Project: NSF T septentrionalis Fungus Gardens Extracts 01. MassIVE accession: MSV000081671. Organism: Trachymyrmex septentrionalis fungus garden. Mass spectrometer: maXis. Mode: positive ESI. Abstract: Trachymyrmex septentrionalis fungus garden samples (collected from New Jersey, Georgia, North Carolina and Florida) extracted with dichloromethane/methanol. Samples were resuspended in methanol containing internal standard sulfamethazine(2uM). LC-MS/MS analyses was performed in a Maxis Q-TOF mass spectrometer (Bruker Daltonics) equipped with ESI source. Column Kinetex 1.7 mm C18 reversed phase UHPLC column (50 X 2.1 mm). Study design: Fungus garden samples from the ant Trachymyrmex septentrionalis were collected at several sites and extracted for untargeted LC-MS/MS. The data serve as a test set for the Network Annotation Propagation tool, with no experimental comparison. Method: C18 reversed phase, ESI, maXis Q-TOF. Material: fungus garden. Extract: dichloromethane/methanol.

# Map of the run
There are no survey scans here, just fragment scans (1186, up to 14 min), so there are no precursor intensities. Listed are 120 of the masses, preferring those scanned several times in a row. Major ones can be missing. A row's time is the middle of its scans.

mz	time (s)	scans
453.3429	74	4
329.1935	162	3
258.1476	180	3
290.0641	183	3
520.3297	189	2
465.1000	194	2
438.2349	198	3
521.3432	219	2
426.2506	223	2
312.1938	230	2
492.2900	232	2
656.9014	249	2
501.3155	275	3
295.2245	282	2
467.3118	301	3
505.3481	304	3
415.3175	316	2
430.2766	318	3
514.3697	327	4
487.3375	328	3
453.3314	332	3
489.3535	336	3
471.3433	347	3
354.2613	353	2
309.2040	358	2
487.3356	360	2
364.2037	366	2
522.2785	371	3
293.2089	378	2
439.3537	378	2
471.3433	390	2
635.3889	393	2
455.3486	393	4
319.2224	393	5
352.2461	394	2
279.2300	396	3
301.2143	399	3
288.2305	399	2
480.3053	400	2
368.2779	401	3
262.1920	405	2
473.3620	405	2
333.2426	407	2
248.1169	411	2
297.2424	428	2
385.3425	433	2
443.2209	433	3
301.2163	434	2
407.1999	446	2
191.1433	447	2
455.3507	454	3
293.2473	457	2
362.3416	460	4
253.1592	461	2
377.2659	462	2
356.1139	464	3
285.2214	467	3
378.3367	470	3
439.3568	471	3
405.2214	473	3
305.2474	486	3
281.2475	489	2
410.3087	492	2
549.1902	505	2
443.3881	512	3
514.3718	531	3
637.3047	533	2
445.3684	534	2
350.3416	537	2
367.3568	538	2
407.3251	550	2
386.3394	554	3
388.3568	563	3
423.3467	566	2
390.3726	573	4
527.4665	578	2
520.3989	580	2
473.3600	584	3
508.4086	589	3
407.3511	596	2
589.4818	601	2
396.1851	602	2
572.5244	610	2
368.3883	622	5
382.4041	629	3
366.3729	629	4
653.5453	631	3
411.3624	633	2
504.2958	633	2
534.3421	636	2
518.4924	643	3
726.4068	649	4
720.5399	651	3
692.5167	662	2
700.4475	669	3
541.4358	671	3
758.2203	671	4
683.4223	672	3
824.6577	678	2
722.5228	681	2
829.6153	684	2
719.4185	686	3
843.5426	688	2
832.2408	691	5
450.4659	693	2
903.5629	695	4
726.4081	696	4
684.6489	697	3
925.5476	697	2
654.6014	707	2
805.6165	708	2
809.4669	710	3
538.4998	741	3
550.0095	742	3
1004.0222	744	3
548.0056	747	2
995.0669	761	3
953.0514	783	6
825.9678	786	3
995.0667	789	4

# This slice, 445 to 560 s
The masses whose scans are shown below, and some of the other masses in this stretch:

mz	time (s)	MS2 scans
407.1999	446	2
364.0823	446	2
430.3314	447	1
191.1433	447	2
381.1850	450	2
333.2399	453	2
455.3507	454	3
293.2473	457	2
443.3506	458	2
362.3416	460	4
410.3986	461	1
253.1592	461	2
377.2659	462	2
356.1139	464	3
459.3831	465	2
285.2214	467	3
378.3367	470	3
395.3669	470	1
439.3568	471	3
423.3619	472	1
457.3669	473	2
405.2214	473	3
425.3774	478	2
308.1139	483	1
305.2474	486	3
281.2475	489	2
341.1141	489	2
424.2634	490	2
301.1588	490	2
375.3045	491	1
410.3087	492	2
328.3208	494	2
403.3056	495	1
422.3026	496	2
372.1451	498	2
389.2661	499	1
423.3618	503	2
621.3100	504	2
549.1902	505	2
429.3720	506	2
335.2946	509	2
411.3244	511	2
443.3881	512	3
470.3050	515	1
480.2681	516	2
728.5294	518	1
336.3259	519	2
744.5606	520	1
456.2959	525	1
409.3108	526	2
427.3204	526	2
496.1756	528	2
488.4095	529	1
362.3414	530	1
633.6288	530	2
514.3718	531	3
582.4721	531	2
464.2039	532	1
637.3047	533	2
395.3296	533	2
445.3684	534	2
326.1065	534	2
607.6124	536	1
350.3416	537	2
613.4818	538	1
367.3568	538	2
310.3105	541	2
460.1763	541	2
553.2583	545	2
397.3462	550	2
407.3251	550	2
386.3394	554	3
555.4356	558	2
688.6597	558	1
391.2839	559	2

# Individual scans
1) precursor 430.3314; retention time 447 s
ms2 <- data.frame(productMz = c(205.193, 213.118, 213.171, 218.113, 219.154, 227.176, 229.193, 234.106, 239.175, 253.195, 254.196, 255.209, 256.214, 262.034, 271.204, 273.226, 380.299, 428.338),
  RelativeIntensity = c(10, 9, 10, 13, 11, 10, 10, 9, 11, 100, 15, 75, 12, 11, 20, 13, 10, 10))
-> Ion formula C27H44NO3+; adduct and structure open.

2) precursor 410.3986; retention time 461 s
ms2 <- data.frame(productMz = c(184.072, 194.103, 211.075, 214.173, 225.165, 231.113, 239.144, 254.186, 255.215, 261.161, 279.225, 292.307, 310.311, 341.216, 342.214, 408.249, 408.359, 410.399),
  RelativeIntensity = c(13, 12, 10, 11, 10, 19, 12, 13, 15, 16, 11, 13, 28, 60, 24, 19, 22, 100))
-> Best ion formula, uncertain: C26H52NO2+. Some main peaks are unassigned, so the spectrum may be mixed.

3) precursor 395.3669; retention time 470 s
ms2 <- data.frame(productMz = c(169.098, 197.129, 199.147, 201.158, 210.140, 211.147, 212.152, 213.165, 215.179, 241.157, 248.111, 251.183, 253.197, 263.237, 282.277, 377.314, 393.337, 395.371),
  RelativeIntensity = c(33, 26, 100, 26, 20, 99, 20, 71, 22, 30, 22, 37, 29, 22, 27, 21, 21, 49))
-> Best ion formula, uncertain: C29H47+. A better scan would help confirm this. Some main peaks are unassigned, so the spectrum may be mixed.

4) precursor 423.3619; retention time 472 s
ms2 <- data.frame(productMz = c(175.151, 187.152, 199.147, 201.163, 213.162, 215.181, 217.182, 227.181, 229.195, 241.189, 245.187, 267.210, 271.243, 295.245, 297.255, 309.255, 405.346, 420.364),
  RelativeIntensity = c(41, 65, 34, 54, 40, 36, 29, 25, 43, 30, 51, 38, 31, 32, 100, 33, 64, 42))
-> Best ion formula, uncertain: C30H47O+. Some main peaks are unassigned, so the spectrum may be mixed.

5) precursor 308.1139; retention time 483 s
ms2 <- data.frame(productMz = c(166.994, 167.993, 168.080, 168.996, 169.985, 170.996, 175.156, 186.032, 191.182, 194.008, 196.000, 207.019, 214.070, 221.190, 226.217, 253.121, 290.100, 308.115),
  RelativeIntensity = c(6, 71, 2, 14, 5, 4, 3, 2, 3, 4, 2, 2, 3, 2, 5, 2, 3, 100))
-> Tentative formulas, best first: C15H18NO6+, score 0.57. If right, neutral C15H17NO6, [M+H]+. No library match.

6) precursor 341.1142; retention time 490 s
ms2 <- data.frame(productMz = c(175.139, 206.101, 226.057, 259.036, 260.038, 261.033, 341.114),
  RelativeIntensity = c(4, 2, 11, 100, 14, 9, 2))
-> C19H21N2S2+; most likely C19H20N2S2 as [M+H]+. No structure assigned. Likely class: Benzothiazoles.
Peak assignments:
  341.114 C19H21N2S2+ (precursor)
  259.036 C13H11N2S2+ (C6H10 lost)
  226.057 C13H10N2S+•

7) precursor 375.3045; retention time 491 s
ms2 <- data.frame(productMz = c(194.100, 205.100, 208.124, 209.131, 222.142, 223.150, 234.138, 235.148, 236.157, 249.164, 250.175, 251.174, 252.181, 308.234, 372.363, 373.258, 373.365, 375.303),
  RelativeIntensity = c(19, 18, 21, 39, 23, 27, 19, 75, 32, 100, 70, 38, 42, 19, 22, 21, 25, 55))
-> Best ion formula, uncertain: C28H39+. Another ion of the same compound would help confirm this. Some main peaks are unassigned, so the spectrum may be mixed.

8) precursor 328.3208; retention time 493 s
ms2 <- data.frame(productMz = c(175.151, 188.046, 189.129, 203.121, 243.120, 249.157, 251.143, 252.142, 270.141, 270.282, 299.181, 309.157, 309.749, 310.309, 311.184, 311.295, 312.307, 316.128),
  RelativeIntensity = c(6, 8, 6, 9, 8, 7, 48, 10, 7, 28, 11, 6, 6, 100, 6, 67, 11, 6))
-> Ion formula C20H42NO2+; adduct and structure open.
Peak assignments:
  311.295 C20H39O2+ (NH3 lost)
  310.309 C20H40NO+ (H2O lost)

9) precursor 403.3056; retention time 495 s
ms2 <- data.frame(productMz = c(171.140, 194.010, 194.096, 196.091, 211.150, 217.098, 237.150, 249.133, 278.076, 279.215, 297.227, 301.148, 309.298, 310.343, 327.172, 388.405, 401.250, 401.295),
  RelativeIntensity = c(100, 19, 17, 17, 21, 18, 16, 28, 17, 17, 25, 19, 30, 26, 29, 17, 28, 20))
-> Best ion formula, uncertain: C22H43O6+. A better scan would help confirm this. Some main peaks are unassigned, so the spectrum may be mixed.

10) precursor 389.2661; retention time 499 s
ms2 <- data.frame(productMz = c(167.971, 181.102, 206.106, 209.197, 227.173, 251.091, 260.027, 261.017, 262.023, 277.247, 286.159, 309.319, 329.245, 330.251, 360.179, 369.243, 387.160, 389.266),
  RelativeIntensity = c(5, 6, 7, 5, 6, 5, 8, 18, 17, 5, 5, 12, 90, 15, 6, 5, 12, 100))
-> Best ion formula, uncertain: C22H38NaO4+.
Peak assignments:
  389.266 C22H38NaO4+ (precursor)
  329.245 C20H34NaO2+ (C2H4O2 lost)
  181.102 C14H13+

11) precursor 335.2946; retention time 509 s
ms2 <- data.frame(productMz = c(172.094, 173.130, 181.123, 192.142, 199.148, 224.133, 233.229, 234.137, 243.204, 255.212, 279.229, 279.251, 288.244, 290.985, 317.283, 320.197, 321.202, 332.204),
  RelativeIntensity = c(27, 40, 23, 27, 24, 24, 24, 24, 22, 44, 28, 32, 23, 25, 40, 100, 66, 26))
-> Best ion formula, uncertain: C22H39O2+. Some main peaks are unassigned, so the spectrum may be mixed.

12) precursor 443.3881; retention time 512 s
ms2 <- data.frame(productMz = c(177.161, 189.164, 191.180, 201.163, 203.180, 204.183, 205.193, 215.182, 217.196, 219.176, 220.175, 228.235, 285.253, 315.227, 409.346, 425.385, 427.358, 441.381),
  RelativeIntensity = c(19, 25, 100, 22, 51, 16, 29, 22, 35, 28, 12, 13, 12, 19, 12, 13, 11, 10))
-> Ion formula C30H51O2+; adduct and structure open. Likely class: Prenol lipids.
Chance of each structure for C30H50O2 [M+H]+:
  0.06 Betulin, C=C(C)C1CCC2(CO)CCC3(C)C(CCC4C5(C)CCC(O)C(C)(C)C5CCC43C)C12
  0.06 Uvaol, CC1CCC2(CO)CCC3(C)C(=CCC4C5(C)CCC(O)C(C)(C)C5CCC43C)C2C1C
  0.88 none of these
Peak assignments:
  427.358 C29H47O2+ (CH4 lost)
  409.346 C29H45O+
  217.196 C16H25+
  203.180 C15H23+
  201.163 C15H21+
  191.180 C14H23+
  189.164 C14H21+

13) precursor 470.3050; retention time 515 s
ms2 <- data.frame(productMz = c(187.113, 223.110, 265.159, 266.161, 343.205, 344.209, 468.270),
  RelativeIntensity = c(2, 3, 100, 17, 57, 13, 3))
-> Best ion formula, uncertain: C32H40NO2+.
Peak assignments:
  343.205 C25H27O+ (C7H13NO lost)
  265.159 C19H21O+

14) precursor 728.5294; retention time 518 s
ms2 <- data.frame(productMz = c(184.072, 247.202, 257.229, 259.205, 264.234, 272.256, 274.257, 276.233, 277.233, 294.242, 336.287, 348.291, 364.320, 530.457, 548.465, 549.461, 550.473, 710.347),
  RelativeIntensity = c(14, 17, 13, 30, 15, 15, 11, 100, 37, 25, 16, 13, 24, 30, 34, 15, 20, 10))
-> Probably HexCer 34:3;O4, C40H73NO10, as [M+H]+.
Peak assignments:
  550.473 C38H62O2+•
  530.457 C34H60NO3+ (C6H14O7 lost)
  364.320 C23H42NO2+
  294.242 C18H32NO2+
  276.233 C18H30NO+
  259.205 C18H27O+

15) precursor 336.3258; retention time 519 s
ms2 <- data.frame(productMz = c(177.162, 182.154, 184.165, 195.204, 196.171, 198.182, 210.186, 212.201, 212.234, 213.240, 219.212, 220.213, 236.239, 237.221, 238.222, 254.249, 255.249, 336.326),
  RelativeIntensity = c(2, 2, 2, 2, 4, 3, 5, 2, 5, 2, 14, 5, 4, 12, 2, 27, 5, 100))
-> Ion formula C22H42NO+; adduct and structure open. A better scan would help confirm this.

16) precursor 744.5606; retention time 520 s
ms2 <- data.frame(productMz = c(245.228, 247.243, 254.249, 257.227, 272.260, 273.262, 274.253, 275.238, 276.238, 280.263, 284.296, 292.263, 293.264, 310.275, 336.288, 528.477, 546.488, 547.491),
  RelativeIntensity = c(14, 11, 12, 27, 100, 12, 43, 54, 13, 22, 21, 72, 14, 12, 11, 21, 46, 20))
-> Ion formula C41H78NO10+; adduct and structure open. Likely class: Sphingolipids.
Peak assignments:
  546.488 C35H64NO3+ (C6H14O7 lost)
  336.288 C21H38NO2+
  310.275 C19H36NO2+
  292.263 C19H34NO+
  284.296 C18H38NO+
  280.263 C18H34NO+
  275.238 C19H31O+
  274.253 C19H32N+
  257.227 C19H29+
  254.249 C16H32NO+

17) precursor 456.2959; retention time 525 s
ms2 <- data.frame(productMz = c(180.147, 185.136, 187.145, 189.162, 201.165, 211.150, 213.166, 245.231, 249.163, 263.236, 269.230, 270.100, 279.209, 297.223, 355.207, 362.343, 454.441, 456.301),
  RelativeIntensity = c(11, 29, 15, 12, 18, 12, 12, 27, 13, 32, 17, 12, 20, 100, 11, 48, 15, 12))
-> Best ion formula, uncertain: C24H42NO7+.

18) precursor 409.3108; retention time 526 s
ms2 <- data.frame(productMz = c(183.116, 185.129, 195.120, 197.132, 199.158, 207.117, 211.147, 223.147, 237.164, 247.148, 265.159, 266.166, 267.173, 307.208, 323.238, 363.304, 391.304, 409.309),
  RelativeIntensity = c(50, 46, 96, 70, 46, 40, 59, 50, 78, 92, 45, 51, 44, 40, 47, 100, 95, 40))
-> Best ion formula, uncertain: C28H41O2+.

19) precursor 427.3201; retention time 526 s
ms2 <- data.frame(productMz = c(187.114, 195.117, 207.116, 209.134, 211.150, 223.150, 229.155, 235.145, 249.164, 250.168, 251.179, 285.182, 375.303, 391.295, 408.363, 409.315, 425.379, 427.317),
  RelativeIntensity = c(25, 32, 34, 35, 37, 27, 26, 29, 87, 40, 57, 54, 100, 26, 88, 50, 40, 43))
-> Ion formula C28H43O3+; adduct and structure open.

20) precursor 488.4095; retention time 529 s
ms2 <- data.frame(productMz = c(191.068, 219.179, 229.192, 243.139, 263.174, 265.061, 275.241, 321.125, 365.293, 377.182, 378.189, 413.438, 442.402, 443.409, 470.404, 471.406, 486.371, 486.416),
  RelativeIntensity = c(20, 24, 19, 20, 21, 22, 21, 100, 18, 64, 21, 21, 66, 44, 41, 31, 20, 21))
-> Best ion formula, uncertain: C31H54NO3+. Some main peaks are unassigned, so the spectrum may be mixed.

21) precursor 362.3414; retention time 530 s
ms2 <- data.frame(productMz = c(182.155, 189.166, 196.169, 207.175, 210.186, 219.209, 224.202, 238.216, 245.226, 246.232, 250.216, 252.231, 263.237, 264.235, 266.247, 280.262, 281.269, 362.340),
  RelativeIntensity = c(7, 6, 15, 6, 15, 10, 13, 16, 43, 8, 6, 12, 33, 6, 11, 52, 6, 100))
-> A weak lead: FA 18:2 amide of cyclohexylamine, C24H43NO, [M+H]+.
Peak assignments:
  362.340 C24H44NO+ (precursor)
  280.262 C18H34NO+ (C6H10 lost)
  266.247 C17H32NO+ (C7H12 lost)
  263.237 C18H31O+ (C6H13N lost)
  252.231 C16H30NO+ (C8H14 lost)
  250.216 C16H28NO+ (C8H16 lost)
  245.226 C18H29+ (C6H15NO lost)
  238.216 C15H28NO+ (C9H16 lost)
  219.209 C16H27+ (C8H17NO lost)
  210.186 C13H24NO+ (C11H20 lost)
  207.175 C14H23O+ (C10H21N lost)
  196.169 C12H22NO+ (C12H22 lost)

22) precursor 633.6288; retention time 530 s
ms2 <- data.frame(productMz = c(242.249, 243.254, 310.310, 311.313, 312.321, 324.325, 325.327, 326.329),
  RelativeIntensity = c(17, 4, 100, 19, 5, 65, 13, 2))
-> Tentative formulas, best first: C41H81N2O2+, score 0.65. If right, neutral C41H80N2O2, [M+H]+. Assuming C41H81N2O2+: fragments: 324.325 C21H42NO+, 310.310 C20H40NO+. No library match.

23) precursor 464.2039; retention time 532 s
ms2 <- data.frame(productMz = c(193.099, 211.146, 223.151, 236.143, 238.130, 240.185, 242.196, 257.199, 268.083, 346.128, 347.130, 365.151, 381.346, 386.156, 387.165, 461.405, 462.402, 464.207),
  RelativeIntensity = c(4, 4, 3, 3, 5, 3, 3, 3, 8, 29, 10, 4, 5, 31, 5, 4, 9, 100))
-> Best ion formula, uncertain: C25H31NNaO6+.
Peak assignments:
  464.207 C25H31NNaO6+ (precursor)
  387.165 C19H26NNaO6+•
  386.156 C19H25NNaO6+ (C6H6 lost)
  346.128 C18H20NO6+ (C7H11Na lost)
  236.143 C17H18N+

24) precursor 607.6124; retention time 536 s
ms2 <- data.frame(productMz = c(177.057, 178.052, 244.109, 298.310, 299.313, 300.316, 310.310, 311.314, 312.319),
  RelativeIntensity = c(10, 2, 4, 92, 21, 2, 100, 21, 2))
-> Tentative formulas, best first: C39H79N2O2+, score 0.45. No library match.

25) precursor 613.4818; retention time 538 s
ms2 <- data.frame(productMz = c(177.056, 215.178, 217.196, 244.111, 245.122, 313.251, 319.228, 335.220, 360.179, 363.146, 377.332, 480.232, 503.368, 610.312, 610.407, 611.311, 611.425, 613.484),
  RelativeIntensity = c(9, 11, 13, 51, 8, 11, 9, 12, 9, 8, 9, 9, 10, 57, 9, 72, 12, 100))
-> Best ion formula, uncertain: C39H65O5+.

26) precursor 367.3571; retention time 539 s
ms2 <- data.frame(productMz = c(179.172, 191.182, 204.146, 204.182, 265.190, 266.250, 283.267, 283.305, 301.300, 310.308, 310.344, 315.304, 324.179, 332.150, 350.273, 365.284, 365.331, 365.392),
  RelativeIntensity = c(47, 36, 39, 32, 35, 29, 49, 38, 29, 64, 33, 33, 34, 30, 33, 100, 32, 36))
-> Best ion formula, uncertain: C24H47O2+. Some main peaks are unassigned, so the spectrum may be mixed.

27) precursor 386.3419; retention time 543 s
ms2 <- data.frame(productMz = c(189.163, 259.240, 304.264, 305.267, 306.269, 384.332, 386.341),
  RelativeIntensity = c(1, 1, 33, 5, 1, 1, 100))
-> C26H44NO+; most likely C26H43NO as [M+H]+. No structure assigned.
Chance of each structure for C26H43NO [M+H]+:
  0.05 CC1CCC2C(CCC3C2CCC2(C)C(C(=O)NC4CCCCC4)CCC32)C1
  0.05 CCC1(C)CC=C2C(CCC3C(C)(C(=O)NC4CCCCC4)CCCC23C)C1 (in silico)
  0.03 C=C1CCC2C(CC)(CCC3C(C)(C(=O)NC4CCCCC4)CCCC23C)C1
  0.87 none of these
Peak assignments:
  386.341 C26H44NO+ (precursor)
  304.264 C20H34NO+ (C6H10 lost)

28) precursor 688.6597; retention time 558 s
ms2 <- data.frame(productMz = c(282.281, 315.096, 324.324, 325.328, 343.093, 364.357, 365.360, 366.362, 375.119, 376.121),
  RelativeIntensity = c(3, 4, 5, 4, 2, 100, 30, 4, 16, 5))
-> Tentative formulas, best first: C45H86NO3+, score 0.10. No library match.

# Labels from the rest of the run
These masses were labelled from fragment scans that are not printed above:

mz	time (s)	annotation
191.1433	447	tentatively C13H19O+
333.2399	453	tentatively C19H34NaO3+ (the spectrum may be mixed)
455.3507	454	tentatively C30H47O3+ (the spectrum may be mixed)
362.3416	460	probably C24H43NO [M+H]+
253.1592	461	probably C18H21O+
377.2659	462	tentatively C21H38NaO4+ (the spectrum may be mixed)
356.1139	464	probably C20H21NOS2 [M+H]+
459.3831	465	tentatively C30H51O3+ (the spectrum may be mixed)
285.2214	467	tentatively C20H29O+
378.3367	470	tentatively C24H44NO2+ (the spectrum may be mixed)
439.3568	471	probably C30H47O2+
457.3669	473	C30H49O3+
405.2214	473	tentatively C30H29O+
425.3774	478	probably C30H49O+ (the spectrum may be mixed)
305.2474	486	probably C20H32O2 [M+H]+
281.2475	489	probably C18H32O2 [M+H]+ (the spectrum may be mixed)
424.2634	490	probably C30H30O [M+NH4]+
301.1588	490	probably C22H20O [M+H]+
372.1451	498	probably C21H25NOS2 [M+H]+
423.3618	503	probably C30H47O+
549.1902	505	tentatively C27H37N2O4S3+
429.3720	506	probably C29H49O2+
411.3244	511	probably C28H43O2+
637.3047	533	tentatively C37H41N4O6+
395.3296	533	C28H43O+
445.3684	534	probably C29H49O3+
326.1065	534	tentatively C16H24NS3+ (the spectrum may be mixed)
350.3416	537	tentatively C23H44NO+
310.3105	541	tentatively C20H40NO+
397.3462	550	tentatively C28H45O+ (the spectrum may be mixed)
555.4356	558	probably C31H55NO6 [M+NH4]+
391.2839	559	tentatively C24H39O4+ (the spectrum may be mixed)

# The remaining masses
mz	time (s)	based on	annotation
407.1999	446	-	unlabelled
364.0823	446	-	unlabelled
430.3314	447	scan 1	probably C27H44NO3+
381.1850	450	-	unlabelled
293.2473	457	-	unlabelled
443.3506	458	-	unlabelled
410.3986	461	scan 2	tentatively C26H52NO2+ (the spectrum may be mixed)
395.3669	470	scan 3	tentatively C29H47+ (the spectrum may be mixed)
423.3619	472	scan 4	tentatively C30H47O+ (the spectrum may be mixed)
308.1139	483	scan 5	unlabelled
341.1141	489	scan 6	probably C19H20N2S2 [M+H]+
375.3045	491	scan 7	tentatively C28H39+ (the spectrum may be mixed)
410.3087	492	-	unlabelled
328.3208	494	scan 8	C20H42NO2+
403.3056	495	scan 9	tentatively C22H43O6+ (the spectrum may be mixed)
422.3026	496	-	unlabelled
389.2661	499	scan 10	tentatively C22H38NaO4+
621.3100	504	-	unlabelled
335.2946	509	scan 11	tentatively C22H39O2+ (the spectrum may be mixed)
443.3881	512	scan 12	C30H51O2+
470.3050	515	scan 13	tentatively C32H40NO2+
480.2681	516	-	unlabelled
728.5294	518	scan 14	likely HexCer 34:3;O4, C40H73NO10 [M+H]+
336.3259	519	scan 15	probably C22H42NO+
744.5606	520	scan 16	C41H78NO10+
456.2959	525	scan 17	tentatively C24H42NO7+
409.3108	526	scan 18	tentatively C28H41O2+
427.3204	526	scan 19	probably C28H43O3+
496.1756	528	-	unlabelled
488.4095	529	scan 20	tentatively C31H54NO3+ (the spectrum may be mixed)
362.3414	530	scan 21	tentatively FA 18:2 amide of cyclohexylamine, C24H43NO [M+H]+
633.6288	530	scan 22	unlabelled
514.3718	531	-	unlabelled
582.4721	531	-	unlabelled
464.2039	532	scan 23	tentatively C25H31NNaO6+
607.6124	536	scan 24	unlabelled
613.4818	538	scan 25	tentatively C39H65O5+
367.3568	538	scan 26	tentatively C24H47O2+ (the spectrum may be mixed)
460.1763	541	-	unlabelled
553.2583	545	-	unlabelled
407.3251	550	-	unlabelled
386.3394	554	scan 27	probably C26H43NO [M+H]+
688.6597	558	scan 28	unlabelled